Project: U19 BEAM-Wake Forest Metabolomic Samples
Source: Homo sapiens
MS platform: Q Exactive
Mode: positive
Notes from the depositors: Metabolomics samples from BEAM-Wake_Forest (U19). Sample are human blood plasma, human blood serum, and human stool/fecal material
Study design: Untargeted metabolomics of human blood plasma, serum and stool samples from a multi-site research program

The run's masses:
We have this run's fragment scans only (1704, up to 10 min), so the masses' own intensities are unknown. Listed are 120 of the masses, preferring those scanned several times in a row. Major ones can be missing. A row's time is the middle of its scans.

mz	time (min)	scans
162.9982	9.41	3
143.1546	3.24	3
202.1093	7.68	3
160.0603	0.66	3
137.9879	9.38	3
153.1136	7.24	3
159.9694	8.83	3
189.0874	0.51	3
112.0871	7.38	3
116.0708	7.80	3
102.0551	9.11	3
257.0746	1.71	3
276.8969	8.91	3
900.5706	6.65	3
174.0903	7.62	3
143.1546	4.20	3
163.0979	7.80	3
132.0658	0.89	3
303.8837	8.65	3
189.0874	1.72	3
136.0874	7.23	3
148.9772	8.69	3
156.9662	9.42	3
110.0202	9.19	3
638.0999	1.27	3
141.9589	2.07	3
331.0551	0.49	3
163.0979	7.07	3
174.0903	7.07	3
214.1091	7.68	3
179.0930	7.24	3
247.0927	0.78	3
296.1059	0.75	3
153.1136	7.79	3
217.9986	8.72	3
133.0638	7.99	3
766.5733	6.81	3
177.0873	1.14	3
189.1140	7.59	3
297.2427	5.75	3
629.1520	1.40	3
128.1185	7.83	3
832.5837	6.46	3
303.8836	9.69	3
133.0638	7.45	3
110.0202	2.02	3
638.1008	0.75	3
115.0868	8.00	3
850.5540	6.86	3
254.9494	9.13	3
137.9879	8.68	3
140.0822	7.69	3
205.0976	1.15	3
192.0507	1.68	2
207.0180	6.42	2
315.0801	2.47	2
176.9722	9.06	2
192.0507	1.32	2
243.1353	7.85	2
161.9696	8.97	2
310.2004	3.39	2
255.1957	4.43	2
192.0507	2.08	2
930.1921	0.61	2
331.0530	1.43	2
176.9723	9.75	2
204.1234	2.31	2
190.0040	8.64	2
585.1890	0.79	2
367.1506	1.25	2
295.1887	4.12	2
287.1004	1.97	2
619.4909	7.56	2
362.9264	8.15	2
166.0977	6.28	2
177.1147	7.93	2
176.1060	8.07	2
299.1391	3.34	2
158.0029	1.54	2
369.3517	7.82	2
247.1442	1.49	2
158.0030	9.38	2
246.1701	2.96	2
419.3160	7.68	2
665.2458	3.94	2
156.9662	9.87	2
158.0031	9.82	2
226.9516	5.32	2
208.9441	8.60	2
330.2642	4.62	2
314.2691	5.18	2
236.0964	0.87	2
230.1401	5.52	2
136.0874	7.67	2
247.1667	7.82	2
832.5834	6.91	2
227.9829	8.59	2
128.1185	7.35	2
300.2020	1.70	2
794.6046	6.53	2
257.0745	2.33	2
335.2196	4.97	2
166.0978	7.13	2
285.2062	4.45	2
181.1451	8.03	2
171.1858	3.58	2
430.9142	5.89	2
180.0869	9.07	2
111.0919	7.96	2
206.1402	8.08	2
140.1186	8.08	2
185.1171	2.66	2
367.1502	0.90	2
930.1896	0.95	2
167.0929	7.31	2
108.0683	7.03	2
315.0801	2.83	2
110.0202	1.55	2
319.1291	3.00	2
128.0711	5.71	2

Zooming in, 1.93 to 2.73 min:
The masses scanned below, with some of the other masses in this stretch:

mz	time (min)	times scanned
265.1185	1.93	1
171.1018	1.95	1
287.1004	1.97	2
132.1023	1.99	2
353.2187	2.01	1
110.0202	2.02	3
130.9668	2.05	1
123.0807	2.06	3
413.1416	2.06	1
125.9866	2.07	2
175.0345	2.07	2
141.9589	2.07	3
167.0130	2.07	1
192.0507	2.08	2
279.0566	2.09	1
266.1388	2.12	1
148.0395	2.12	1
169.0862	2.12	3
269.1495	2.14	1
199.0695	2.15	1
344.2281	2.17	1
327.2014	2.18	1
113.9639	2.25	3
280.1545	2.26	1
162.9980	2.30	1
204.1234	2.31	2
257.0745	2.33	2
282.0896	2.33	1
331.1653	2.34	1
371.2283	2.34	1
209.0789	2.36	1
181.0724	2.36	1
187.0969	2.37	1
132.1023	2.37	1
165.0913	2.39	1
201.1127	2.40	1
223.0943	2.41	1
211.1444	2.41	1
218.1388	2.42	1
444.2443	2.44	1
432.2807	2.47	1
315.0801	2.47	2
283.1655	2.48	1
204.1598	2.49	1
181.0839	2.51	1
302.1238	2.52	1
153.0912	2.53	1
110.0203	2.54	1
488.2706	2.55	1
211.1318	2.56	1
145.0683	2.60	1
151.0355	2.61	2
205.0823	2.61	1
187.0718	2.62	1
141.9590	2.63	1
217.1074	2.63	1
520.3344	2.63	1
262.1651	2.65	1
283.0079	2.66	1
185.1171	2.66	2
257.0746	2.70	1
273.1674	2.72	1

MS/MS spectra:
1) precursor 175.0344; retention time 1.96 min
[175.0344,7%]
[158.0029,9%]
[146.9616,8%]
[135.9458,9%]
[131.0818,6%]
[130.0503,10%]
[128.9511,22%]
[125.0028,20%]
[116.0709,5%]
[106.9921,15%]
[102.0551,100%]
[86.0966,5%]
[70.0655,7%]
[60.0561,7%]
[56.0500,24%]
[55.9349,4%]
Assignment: Reads as inorganic or metal-containing ion. This scan alone may not settle the call.

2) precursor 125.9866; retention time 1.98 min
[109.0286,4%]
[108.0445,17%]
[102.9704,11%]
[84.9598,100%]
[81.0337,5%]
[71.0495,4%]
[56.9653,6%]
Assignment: Reads as calcium adduct ion (CaC3H4NO2+).

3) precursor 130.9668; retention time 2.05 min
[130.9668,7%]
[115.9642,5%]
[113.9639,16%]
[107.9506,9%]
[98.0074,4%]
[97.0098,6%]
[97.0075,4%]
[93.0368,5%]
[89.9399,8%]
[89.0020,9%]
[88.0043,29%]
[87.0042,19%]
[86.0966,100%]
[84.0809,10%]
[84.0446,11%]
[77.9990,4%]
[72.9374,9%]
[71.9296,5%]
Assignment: Reads as iron adduct ion (FeC2H5NO2+). This scan alone may not settle the call.

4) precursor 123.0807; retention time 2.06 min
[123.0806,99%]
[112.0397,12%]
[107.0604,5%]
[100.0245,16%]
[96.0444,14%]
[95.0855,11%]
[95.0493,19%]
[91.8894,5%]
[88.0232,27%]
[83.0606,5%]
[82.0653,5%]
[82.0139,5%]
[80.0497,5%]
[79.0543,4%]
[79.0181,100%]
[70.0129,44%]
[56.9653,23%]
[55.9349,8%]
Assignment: Likely formula C8H10O ([M+H]+, ion C8H11O+).

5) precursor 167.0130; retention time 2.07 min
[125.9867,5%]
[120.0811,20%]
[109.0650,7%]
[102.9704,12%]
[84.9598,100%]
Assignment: Reads as calcium adduct ion (CaC5H7N2O2+).

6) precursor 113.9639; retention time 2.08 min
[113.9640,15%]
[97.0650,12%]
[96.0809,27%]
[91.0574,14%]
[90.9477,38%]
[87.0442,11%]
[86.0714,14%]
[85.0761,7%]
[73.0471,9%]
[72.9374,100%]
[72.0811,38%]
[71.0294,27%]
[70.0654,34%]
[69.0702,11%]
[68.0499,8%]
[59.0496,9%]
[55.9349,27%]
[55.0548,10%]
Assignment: Reads as iron adduct ion (FeC2H4NO+).

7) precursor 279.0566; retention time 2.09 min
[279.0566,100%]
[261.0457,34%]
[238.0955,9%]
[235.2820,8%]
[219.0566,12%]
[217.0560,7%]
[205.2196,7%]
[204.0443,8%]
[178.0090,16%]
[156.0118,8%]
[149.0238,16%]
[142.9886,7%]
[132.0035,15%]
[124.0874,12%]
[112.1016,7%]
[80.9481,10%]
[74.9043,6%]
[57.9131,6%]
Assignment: Precursor loses H2O to 261.0457. Candidate ion formulas, none certain: C9H16N2O4PS+, score 0.14. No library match.

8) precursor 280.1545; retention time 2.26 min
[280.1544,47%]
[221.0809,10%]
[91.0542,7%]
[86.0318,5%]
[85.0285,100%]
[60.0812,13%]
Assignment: [M]+ of Phenylacetyl-carnitine (C15H22NO4); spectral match. C[N+](C)(C)CC(CC(=O)O)OC(=O)Cc1ccccc1.
Peak assignments: 280.1544 C15H22NO4+ precursor; 221.0809 C12H13O4+ (piece *CC(CC(=O)O)OC(=O)Cc1ccccc1); 91.0542 C7H7+ benzyl/tropylium; 85.0285 C4H5O2+ acylcarnitine marker; 60.0812 C3H10N+ protonated trimethylamine

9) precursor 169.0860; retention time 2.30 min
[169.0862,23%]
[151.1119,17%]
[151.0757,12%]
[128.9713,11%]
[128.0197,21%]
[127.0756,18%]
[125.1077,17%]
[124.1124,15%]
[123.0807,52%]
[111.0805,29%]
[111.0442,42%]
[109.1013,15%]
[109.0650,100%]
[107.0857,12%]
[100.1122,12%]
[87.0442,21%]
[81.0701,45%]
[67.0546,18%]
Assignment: Likely formula C9H12O3 ([M+H]+, ion C9H13O3+).
Peak assignments: 169.0862 C9H13O3+ precursor; 151.0757 C9H11O2+; 127.0756 C7H11O2+; 123.0807 C8H11O+; 111.0805 C7H11O+; 111.0442 C6H7O2+; 109.0650 C7H9O+; 107.0857 C8H11+; 87.0442 C4H7O2+; 81.0701 C6H9+; 67.0546 C5H7+

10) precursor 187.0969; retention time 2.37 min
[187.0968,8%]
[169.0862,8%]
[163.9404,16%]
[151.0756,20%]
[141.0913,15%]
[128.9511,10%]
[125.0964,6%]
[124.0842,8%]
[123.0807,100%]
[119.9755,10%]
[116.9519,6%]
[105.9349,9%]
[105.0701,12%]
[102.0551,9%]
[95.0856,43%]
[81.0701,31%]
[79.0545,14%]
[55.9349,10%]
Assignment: Likely formula C9H14O4 ([M+H]+, ion C9H15O4+).
Peak assignments: 187.0968 C9H15O4+ precursor; 169.0862 C9H13O3+; 151.0756 C9H11O2+; 141.0913 C8H13O2+; 125.0964 C8H13O+; 123.0807 C8H11O+; 105.0701 C8H9+; 95.0856 C7H11+; 81.0701 C6H9+; 79.0545 C6H7+

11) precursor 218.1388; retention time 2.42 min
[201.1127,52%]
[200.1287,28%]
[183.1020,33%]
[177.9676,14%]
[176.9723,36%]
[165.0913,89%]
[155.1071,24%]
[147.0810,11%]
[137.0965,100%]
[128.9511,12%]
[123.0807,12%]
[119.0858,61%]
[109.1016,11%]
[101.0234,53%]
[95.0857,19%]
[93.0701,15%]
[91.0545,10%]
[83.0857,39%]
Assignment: The ion is C10H20NO4+.
Peak assignments: 201.1127 C10H17O4+; 200.1287 C10H18NO3+; 183.1020 C10H15O3+; 165.0913 C10H13O2+; 155.1071 C9H15O2+; 147.0810 C10H11O+; 137.0965 C9H13O+; 123.0807 C8H11O+; 119.0858 C9H11+; 109.1016 C8H13+; 101.0234 C4H5O3+; 95.0857 C7H11+; 93.0701 C7H9+; 91.0545 C7H7+; 83.0857 C6H11+

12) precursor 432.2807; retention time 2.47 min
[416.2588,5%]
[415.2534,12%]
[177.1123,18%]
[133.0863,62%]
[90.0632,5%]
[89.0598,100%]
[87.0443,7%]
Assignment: [M+NH4]+ of C18H38O10, probably Nonaethylene glycol, OCCOCCOCCOCCOCCOCCOCCOCCOCCO. Likely class: Organooxygen compounds.
Possible structures for C18H38O10 [M+NH4]+ (probability): Nonaethylene glycol, OCCOCCOCCOCCOCCOCCOCCOCCOCCO (0.87); none of these (0.13)
Peak assignments: 415.2534 C18H39O10+; 177.1123 C8H17O4+ (piece *CCOCCOCCOCCO); 133.0863 C6H13O3+ (piece *CCOCCOCCO); 89.0598 C4H9O2+ (piece *CCOCCO); 87.0443 C4H7O2+

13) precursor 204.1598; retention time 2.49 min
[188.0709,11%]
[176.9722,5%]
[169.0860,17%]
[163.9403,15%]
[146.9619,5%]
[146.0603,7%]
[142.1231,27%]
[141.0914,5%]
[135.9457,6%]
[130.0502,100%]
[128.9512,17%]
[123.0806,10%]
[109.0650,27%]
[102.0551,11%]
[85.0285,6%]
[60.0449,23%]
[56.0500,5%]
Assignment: Best ion formula, uncertain: C10H22NO3+. This scan alone may not settle the call. Some main peaks are unassigned, so the spectrum may be mixed.

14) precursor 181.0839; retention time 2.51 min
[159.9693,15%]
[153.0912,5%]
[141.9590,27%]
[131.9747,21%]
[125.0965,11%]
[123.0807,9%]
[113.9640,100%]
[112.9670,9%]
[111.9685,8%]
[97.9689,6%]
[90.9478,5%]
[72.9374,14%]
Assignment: Reads as inorganic or metal-containing ion.

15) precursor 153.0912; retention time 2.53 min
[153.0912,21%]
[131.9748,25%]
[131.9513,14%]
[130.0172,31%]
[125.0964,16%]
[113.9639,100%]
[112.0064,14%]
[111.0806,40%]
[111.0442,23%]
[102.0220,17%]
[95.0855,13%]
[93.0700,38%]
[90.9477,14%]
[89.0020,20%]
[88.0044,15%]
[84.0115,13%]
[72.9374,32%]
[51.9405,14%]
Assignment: The ion is C9H13O2+. This scan alone may not settle the call. Some main peaks are unassigned, so the spectrum may be mixed.

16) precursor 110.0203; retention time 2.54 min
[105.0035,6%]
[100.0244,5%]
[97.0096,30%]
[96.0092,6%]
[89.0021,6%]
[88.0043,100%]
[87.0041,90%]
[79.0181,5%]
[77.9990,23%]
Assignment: Reads as inorganic or metal-containing ion.

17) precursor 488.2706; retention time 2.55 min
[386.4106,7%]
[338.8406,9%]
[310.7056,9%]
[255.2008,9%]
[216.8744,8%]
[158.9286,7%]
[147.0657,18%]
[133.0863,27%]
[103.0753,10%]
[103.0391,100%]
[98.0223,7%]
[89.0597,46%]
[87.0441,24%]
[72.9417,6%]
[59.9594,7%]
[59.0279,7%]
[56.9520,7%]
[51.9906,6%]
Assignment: Likely formula C20H38O12 ([M+NH4]+, ion C20H42NO12+). Likely class: Carboxylic acids and derivatives. This scan alone may not settle the call.
Possible structures for C20H38O12 [M+NH4]+ (probability): CCOC(=O)COCCOCCOCCOCCOCCOCCOCCOCC(=O)O (in silico) (0.12); COC(=O)CCOCCOCCOCCOCCOCCOCCOCCOCC(=O)O (0.10); COC(=O)COCCOCCOCCOCCOCCOCCOCCOCC(=O)OC (0.03); CC(=O)OCCOCCOCCOCCOCCOCCOCCOCCOCC(=O)O (0.03); none of these (0.72)
Peak assignments: 147.0657 C6H11O4+; 133.0863 C6H13O3+; 103.0753 C5H11O2+; 103.0391 C4H7O3+; 89.0597 C4H9O2+; 87.0441 C4H7O2+

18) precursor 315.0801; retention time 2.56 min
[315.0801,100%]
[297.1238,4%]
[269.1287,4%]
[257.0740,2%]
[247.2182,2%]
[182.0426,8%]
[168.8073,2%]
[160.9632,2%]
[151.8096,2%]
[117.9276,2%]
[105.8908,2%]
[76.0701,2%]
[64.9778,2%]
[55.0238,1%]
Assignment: [M+Na]+ of C10H16N2O8; best candidate, uncertain: EDTA, O=C(O)CN(CCN(CC(=O)O)CC(=O)O)CC(=O)O.

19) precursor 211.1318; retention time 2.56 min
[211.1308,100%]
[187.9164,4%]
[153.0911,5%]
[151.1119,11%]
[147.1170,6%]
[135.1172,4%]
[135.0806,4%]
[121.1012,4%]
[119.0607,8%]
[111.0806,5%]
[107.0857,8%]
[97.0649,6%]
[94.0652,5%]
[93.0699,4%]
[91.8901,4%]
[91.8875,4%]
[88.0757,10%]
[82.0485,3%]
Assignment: Precursor loses C2H4O2 to 151.1119, CH2O2 + H2O to 147.1170. Fragments with one fitting formula: 151.1119 C10H15O+, 147.1170 C11H15+, 135.1172 C10H15+, 135.0806 C9H11O+, 121.1012 C9H13+, 111.0806 C7H11O+, 107.0857 C8H11+, 97.0649 C6H9O+, 93.0699 C7H9+, 88.0757 C4H10NO+. No formula scored well. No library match.

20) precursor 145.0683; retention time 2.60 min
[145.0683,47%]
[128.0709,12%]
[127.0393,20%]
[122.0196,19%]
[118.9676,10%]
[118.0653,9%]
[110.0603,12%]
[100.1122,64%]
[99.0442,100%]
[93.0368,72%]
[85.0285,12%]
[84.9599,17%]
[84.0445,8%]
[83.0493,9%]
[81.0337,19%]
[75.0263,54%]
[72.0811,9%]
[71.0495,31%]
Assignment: Fragments with one fitting formula: 83.0493 C5H7O+, 72.0811 C4H10N+, 71.0495 C4H7O+. No formula scored well. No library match.

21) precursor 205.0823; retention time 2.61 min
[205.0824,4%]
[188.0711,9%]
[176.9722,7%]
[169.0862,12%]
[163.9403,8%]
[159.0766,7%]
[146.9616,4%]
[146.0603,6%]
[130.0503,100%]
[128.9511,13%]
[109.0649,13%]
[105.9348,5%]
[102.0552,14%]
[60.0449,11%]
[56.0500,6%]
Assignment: Best ion formula, uncertain: C7H13N2O5+. This spectrum alone may not be enough to confirm it.
Possible structures for C7H12N2O5 [M+H]+ (probability): O=CN(CCNCC(=O)O)CC(=O)O (in silico) (0.11); glycyl-glutamate, NCC(=O)NC(CCC(=O)O)C(=O)O (0.06); none of these (0.83)
Peak assignments: 205.0824 C7H13N2O5+ precursor; 159.0766 C6H11N2O3+; 130.0503 C5H8NO3+; 102.0552 C4H8NO2+; 60.0449 C2H6NO+; 56.0500 C3H6N+

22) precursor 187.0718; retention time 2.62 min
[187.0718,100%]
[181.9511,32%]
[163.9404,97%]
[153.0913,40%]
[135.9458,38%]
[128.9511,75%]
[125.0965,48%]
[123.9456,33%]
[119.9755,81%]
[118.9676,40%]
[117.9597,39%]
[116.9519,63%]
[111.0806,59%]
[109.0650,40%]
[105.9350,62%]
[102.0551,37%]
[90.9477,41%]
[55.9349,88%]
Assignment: Fragments with one fitting formula: 111.0806 C7H11O+, 109.0650 C7H9O+, 102.0551 C4H8NO2+. No formula scored well. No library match.

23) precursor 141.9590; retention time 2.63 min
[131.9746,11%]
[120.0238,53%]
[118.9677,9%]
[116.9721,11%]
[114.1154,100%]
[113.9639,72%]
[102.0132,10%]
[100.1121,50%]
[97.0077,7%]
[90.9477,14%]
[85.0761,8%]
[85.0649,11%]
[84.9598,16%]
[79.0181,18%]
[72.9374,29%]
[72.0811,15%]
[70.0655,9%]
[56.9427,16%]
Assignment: Reads as iron adduct ion (FeC3H4NO2+).

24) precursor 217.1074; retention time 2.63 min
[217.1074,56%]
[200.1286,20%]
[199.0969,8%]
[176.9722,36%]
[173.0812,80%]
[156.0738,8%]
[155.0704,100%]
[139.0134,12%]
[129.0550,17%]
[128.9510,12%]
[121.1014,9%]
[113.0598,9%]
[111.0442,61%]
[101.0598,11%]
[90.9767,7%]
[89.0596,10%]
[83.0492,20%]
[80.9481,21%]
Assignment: Likely formula C10H16O5 ([M+H]+, ion C10H17O5+).
Possible structures (probability): Lactone G (AA-DEG), O=C1CCCCC(=O)OCCOCCO1 as [M+H]+ (0.45); bis(2-hydroxyethyl) hexanedioate, O=C(CCCCC(=O)OCCO)OCCO as [M+H-H2O]+ (0.07); none of these (0.48)
Peak assignments: 217.1074 C10H17O5+ precursor; 199.0969 C10H15O4+; 173.0812 C8H13O4+; 155.0704 C8H11O3+; 129.0550 C6H9O3+; 121.1014 C9H13+; 113.0598 C6H9O2+; 111.0442 C6H7O2+; 101.0598 C5H9O2+; 89.0596 C4H9O2+; 83.0492 C5H7O+

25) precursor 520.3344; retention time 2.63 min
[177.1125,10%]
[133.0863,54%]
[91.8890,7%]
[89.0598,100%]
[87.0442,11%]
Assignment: C22H46O12, [M+NH4]+: undecaethylene glycol or an isomer (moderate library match). OCCOCCOCCOCCOCCOCCOCCOCCOCCOCCOCCO.
Peak assignments: 177.1125 C8H17O4+; 133.0863 C6H13O3+; 89.0598 C4H9O2+; 87.0442 C4H7O2+

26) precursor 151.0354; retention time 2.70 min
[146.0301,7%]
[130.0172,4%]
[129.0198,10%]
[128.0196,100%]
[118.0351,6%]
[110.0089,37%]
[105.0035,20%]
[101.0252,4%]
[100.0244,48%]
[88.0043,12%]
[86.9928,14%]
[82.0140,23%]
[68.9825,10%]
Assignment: Reads as magnesium adduct ion (MgC5H7N2O2+).

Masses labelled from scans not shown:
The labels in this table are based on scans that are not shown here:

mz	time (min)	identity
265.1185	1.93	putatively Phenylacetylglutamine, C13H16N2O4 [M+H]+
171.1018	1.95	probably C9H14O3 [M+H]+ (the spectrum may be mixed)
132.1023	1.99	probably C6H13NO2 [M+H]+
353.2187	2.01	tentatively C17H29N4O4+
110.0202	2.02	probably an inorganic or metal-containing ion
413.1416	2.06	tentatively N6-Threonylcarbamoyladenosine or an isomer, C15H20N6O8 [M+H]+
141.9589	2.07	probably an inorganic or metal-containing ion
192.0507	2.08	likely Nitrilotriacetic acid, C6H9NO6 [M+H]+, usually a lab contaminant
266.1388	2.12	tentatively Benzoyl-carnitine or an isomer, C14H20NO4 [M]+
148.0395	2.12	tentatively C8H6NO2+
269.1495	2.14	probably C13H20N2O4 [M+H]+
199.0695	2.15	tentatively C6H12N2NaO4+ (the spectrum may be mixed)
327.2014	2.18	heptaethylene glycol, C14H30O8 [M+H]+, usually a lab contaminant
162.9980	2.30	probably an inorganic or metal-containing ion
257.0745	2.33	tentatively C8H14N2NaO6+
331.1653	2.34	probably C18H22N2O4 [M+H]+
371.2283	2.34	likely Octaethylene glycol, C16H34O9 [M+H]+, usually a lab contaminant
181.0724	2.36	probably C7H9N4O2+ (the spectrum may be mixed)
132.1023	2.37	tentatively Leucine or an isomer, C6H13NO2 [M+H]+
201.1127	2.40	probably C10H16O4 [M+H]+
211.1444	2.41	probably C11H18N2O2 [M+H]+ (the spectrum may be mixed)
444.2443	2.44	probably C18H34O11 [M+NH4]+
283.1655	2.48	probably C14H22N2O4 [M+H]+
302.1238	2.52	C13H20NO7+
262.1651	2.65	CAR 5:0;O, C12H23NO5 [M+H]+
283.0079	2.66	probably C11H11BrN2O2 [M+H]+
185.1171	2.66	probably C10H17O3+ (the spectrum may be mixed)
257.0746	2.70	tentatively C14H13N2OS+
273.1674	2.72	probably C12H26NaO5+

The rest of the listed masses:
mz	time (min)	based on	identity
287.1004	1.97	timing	probably [M+Na]+ of the molecule that gives 265.1185 (putatively Phenylacetylglutamine)
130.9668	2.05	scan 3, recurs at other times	probably an iron adduct ion (perhaps background, or a peak's tail)
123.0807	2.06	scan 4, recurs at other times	probably C8H10O [M+H]+ (perhaps background, or a peak's tail)
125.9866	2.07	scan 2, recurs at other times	probably a calcium adduct ion (perhaps background, or a peak's tail)
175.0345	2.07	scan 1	probably an inorganic or metal-containing ion
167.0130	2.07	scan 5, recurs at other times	probably a calcium adduct ion (perhaps background, or a peak's tail)
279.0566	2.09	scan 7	unknown
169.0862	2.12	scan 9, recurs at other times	probably C9H12O3 [M+H]+ (perhaps background, or a peak's tail)
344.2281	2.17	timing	probably [M+NH4]+ of the molecule that gives 327.2014 (heptaethylene glycol), usually a lab contaminant
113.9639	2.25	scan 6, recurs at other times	probably an iron adduct ion (perhaps background, or a peak's tail)
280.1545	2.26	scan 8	putatively Phenylacetyl-carnitine, C15H22NO4 [M]+
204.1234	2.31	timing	probably [M+NH4]+ of the molecule that gives 187.0969 (C9H14O4)
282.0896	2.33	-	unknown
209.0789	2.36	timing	probably [M+Na]+ of the molecule that gives 187.0969 (C9H14O4)
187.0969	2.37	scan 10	probably C9H14O4 [M+H]+
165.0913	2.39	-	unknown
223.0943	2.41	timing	probably [M+Na]+ of the molecule that gives 201.1127 (C10H16O4)
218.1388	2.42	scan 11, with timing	probably [M+NH4]+ of the molecule that gives 201.1127 (C10H16O4)
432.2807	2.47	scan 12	likely Nonaethylene glycol, C18H38O10 [M+NH4]+, usually a lab contaminant
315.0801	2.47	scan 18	tentatively EDTA, C10H16N2O8 [M+Na]+, usually a lab contaminant
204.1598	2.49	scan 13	tentatively C10H22NO3+ (the spectrum may be mixed)
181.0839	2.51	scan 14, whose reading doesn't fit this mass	unknown
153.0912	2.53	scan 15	probably C9H13O2+ (the spectrum may be mixed)
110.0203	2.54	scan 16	probably an inorganic or metal-containing ion
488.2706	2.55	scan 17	probably C20H38O12 [M+NH4]+
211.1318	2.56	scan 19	unknown
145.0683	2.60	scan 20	unknown
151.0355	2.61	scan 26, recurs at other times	probably a magnesium adduct ion (perhaps background, or a peak's tail)
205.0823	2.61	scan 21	tentatively C7H13N2O5+
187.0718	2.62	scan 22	unknown
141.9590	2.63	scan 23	probably an iron adduct ion
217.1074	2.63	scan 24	probably C10H16O5 [M+H]+
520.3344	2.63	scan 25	tentatively undecaethylene glycol or an isomer, C22H46O12 [M+NH4]+, usually a lab contaminant

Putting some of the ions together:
- At 1.93 min, 2 masses probably come from one molecule, putatively Phenylacetylglutamine (C13H16N2O4): 265.1185 [M+H]+ and 287.1004 [M+Na]+.
- At 2.18 min, 2 masses probably come from one molecule, heptaethylene glycol (C14H30O8), usually a lab contaminant: 327.2014 [M+H]+ and 344.2281 [M+NH4]+.
- At 2.37 min, 3 masses probably come from one molecule, C9H14O4: 187.0969 [M+H]+, 209.0789 [M+Na]+ and 204.1234 [M+NH4]+.
- At 2.40 min, 3 masses probably come from one molecule, C10H16O4: 201.1127 [M+H]+, 223.0943 [M+Na]+ and 218.1388 [M+NH4]+.